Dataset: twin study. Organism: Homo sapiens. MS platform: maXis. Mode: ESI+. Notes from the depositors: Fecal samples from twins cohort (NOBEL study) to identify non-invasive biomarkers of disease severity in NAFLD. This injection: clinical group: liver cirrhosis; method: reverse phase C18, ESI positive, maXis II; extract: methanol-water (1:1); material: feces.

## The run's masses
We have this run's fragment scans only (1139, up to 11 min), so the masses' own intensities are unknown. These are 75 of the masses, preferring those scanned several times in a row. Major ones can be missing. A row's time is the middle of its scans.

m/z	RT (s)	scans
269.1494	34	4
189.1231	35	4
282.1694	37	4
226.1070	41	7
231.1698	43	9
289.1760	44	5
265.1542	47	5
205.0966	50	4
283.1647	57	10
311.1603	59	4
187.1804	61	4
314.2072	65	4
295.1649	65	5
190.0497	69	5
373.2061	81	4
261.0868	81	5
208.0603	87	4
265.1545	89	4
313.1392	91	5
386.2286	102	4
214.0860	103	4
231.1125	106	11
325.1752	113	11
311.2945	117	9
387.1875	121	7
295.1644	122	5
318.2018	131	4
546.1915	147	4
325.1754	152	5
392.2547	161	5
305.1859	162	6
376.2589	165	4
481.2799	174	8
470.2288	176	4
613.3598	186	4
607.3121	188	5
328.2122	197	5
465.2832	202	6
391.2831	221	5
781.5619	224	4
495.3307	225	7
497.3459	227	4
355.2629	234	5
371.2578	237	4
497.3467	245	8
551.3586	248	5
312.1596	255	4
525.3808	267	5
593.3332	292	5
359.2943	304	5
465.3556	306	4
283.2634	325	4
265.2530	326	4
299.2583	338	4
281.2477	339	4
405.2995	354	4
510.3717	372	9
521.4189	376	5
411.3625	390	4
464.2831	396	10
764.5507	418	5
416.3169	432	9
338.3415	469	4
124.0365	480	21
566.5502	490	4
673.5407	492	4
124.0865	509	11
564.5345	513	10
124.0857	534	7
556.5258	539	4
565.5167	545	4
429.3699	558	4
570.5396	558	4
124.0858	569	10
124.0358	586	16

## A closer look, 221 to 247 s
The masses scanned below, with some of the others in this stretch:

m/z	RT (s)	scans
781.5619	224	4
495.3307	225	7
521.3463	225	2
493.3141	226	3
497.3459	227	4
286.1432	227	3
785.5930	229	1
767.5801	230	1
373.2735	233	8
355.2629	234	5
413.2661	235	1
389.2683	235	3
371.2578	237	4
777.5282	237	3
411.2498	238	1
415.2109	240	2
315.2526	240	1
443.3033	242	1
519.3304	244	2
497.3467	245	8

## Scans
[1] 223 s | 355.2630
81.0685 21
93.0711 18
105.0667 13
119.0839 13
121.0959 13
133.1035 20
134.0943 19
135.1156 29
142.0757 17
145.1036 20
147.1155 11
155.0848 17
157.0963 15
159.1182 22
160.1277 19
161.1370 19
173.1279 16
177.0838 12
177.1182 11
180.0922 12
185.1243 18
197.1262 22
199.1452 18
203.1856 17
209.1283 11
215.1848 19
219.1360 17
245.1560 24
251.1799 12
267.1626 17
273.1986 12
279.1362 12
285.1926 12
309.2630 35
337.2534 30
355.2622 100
The ion is C24H35O2+. A better scan would help confirm this. Some main peaks are unassigned, so the spectrum may be mixed.

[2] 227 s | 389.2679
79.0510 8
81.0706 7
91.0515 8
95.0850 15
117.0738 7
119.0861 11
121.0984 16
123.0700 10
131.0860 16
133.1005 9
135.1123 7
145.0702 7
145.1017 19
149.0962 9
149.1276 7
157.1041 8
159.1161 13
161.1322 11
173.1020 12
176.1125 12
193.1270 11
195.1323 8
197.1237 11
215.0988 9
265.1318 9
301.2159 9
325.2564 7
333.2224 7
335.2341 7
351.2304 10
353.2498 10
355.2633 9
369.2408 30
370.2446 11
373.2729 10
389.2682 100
The ion is C24H37O4+.

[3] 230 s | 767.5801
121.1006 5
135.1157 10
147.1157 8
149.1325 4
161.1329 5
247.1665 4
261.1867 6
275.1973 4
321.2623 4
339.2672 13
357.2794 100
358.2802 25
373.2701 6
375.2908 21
Best ion formula, uncertain: C48H79O7+. A better scan would help confirm this.

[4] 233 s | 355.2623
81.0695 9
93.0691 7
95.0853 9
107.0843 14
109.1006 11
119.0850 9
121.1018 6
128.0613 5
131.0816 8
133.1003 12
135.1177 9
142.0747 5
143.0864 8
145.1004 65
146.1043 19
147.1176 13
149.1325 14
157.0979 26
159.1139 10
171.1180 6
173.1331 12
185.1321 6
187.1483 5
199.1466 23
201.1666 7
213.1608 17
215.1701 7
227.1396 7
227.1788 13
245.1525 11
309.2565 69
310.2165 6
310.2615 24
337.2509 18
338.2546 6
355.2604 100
The ion is C24H35O2+. Class: Steroids and steroid derivatives. May be an in-source fragment.
Assigned peaks: 81.0695: C6H9+ | 93.0691: C7H9+ | 95.0853: C7H11+ | 107.0843: C8H11+ | 109.1006: C8H13+ | 119.0850: C9H11+ | 121.1018: C9H13+ | 133.1003: C10H13+ | 145.1004: C11H13+ | 149.1325: C11H17+ | 185.1321: C14H17+ | 187.1483: C14H19+ | 199.1466: C15H19+ | 227.1788: C17H23+ | 245.1525: C16H21O2+ | 309.2565: C23H33+ (loss of CH2O2) | 337.2509: C24H33O+ (loss of H2O) | 355.2604: C24H35O2+ (precursor)

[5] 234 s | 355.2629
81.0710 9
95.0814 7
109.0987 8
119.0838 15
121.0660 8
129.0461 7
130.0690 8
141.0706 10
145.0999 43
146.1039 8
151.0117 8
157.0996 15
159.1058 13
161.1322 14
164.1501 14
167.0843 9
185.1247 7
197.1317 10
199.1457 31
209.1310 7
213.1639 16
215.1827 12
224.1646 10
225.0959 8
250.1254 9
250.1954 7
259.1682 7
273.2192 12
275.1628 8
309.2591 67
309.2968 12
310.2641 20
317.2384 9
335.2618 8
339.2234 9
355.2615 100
Best ion formula, uncertain: C24H35O2+. May be an in-source fragment.

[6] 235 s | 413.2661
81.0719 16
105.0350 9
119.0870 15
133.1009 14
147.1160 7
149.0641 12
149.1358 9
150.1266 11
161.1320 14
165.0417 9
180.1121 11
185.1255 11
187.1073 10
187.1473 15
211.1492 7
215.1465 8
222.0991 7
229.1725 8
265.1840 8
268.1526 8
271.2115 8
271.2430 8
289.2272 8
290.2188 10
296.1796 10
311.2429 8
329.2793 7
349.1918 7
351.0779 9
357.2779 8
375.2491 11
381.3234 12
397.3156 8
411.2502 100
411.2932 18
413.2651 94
Best ion formula, uncertain: C24H38NaO4+.

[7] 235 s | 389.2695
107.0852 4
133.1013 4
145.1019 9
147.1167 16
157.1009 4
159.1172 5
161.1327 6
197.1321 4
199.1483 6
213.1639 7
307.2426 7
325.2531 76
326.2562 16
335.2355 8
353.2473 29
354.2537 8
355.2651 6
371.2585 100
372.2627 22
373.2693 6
Tentatively 3,12-Diketocholanic acid, CC(CCC(=O)O)C1CCC2C3CCC4CC(=O)CCC4(C)C3CC(=O)C12C or a related isomer (C24H36O4, [M+H]+). Class: Steroids and steroid derivatives.
Assigned peaks: 107.0852: C8H11+ | 133.1013: C10H13+ | 147.1167: C11H15+ | 157.1009: C12H13+ | 159.1172: C12H15+ | 161.1327: C12H17+ | 197.1321: C15H17+ | 199.1483: C15H19+ | 213.1639: C16H21+ | 335.2355: C24H31O+ (loss of 3 H2O) | 353.2473: C24H33O2+ (loss of 2 H2O) | 371.2585: C24H35O3+ (loss of H2O)
Chance of each structure for C24H36O4 [M+H]+: 3,12-Diketocholanic acid, CC(CCC(=O)O)C1CCC2C3CCC4CC(=O)CCC4(C)C3CC(=O)C12C: 0.32 | 7,12-Dioxo-5beta-cholan-24-oic acid, CC(CCC(=O)O)C1CCC2C3C(=O)CC4CCCCC4(C)C3CC(=O)C12C: 0.05 | something else: 0.63

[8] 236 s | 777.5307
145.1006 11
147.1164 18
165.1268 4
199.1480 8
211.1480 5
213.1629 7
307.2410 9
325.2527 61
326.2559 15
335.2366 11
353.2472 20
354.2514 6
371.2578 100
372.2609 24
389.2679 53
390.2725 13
Elutes with scan 7, and together they fit one molecule, C24H36O4, as [M+H]+ there and [2M+H]+ here. So this ion is probably C48H73O8+.
Assigned peaks: 145.1006: C11H13+ | 147.1164: C11H15+ | 165.1268: C11H17O+ | 199.1480: C15H19+ | 211.1480: C16H19+ | 213.1629: C16H21+ | 307.2410: C23H31+ | 325.2527: C23H33O+ | 335.2366: C24H31O+ | 353.2472: C24H33O2+ | 371.2578: C24H35O3+ | 389.2679: C24H37O4+

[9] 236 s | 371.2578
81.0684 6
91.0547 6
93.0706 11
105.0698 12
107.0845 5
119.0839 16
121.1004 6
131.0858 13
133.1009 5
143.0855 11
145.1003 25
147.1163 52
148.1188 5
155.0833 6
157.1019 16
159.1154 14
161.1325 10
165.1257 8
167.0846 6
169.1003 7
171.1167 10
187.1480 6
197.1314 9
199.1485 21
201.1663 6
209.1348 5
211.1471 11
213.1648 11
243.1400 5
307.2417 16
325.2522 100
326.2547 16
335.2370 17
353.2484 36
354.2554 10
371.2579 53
The ion is C24H35O3+. Class: Steroids and steroid derivatives.
Assigned peaks: 91.0547: C7H7+ | 93.0706: C7H9+ | 105.0698: C8H9+ | 107.0845: C8H11+ | 121.1004: C9H13+ | 131.0858: C10H11+ | 133.1009: C10H13+ | 143.0855: C11H11+ | 145.1003: C11H13+ | 147.1163: C11H15+ | 159.1154: C12H15+ | 161.1325: C12H17+ | 167.0846: C13H11+ | 169.1003: C13H13+ | 171.1167: C13H15+ | 187.1480: C14H19+ | 197.1314: C15H17+ | 199.1485: C15H19+ | 211.1471: C16H19+ | 307.2417: C23H31+ (loss of CH2O2 + H2O) | 325.2522: C23H33O+ (loss of CH2O2) | 335.2370: C24H31O+ (loss of 2 H2O) | 371.2579: C24H35O3+ (precursor)
Chance of each structure: 3,12-Diketocholanic acid, CC(CCC(=O)O)C1CCC2C3CCC4CC(=O)CCC4(C)C3CC(=O)C12C as [M+H-H2O]+: 0.38 | 3-alpha-7-beta-12-keto, CC(CCC(=O)O)C1CCC2C3C(O)CC4CC(O)CCC4(C)C3CC(=O)C12C as [M+H-2H2O]+: 0.03 | something else: 0.59

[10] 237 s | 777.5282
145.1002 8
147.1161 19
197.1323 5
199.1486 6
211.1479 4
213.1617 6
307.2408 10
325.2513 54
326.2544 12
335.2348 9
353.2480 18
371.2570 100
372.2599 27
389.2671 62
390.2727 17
Elutes with scan 7, and the two masses fit one molecule, C24H36O4, as [M+H]+ there and [2M+H]+ here. So this ion is probably C48H73O8+.
Assigned peaks: 145.1002: C11H13+ | 147.1161: C11H15+ | 197.1323: C15H17+ | 211.1479: C16H19+ | 307.2408: C23H31+ | 325.2513: C23H33O+ | 335.2348: C24H31O+ | 353.2480: C24H33O2+ | 371.2570: C24H35O3+ | 389.2671: C24H37O4+

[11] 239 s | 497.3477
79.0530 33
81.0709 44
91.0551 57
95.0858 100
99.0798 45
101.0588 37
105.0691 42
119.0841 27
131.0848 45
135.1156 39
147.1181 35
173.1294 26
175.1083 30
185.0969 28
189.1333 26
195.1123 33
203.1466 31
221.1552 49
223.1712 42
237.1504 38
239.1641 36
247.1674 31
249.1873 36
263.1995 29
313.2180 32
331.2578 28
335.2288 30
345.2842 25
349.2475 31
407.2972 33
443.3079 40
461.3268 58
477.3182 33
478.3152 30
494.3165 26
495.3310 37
Best ion formula, uncertain: C28H49O7+. A better scan would help confirm this.

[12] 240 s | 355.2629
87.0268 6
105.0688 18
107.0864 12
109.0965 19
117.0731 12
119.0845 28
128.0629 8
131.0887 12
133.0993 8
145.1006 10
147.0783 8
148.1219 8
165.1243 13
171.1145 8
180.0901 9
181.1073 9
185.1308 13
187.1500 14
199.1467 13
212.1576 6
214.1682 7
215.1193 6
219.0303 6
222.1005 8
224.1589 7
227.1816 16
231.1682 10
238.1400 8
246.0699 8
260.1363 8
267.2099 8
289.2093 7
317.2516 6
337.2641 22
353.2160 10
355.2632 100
The ion is C24H35O2+.

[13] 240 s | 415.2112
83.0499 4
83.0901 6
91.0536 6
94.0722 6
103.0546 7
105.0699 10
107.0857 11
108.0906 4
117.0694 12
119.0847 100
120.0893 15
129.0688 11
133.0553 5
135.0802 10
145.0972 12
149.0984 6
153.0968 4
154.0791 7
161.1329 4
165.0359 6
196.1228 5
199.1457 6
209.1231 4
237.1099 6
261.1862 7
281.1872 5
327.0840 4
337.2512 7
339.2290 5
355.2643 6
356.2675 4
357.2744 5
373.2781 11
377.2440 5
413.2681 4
The ion is C24H31O6+.
Assigned peaks: 83.0499: C5H7O+ | 91.0536: C7H7+ | 103.0546: C8H7+ | 105.0699: C8H9+ | 107.0857: C8H11+ | 117.0694: C9H9+ | 119.0847: C9H11+ | 129.0688: C10H9+ | 135.0802: C9H11O+ | 161.1329: C12H17+

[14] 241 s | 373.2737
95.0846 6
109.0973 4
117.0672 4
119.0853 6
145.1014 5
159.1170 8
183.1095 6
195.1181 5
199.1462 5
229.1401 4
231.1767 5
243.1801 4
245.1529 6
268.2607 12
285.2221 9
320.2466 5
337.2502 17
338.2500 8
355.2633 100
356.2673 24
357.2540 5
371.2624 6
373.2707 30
The ion is C24H37O3+.
Assigned peaks: 95.0846: C7H11+ | 119.0853: C9H11+ | 145.1014: C11H13+ | 159.1170: C12H15+ | 245.1529: C16H21O2+ | 355.2633: C24H35O2+ (loss of H2O) | 373.2707: C24H37O3+ (precursor)

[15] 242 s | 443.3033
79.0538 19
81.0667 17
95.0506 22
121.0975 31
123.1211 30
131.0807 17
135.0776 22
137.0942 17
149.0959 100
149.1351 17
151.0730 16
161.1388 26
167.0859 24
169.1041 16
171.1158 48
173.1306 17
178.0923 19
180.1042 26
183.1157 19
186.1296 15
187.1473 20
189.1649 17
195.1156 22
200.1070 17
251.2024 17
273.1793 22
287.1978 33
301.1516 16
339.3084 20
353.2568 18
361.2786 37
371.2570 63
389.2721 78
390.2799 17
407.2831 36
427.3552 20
Neutral losses: 2 H2O to 407.2831, 3 H2O to 389.2721. Fragments with one fitting formula: 171.1158 C13H15+, 161.1388 C6H17N4O+, 149.0959 C10H13O+, 131.0807 C5H11N2O2+, 79.0538 C6H7+. No confident formula. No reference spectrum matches.

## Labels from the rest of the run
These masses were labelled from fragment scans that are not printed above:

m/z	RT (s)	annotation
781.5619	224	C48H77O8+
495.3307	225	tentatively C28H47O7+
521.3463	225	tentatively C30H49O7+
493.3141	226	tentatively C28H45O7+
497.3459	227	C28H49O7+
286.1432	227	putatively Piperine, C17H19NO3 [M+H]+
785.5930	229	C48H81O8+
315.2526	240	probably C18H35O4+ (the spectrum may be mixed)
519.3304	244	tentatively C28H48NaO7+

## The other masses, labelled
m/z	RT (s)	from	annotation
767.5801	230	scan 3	tentatively C48H79O7+
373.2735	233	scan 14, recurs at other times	C24H37O3+ (perhaps background, or a peak's tail)
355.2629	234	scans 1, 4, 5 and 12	probably C24H35O2+ (the spectrum may be mixed)
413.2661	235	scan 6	tentatively C24H38NaO4+
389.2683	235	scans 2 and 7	tentatively 3,12-Diketocholanic acid or an isomer, C24H36O4 [M+H]+
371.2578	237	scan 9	C24H35O3+
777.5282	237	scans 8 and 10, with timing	probably [2M+H]+ of the molecule that gives 389.2683 (tentatively 3,12-Diketocholanic acid or an isomer)
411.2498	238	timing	probably [M+Na]+ of the molecule that gives 389.2683 (tentatively 3,12-Diketocholanic acid or an isomer)
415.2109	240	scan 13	C24H31O6+
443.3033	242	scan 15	unlabelled
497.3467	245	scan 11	tentatively C28H49O7+

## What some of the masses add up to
- At 235 s, 3 masses probably come from one molecule, tentatively 3,12-Diketocholanic acid or an isomer (C24H36O4): 389.2683 [M+H]+, 411.2498 [M+Na]+ and 777.5282 [2M+H]+.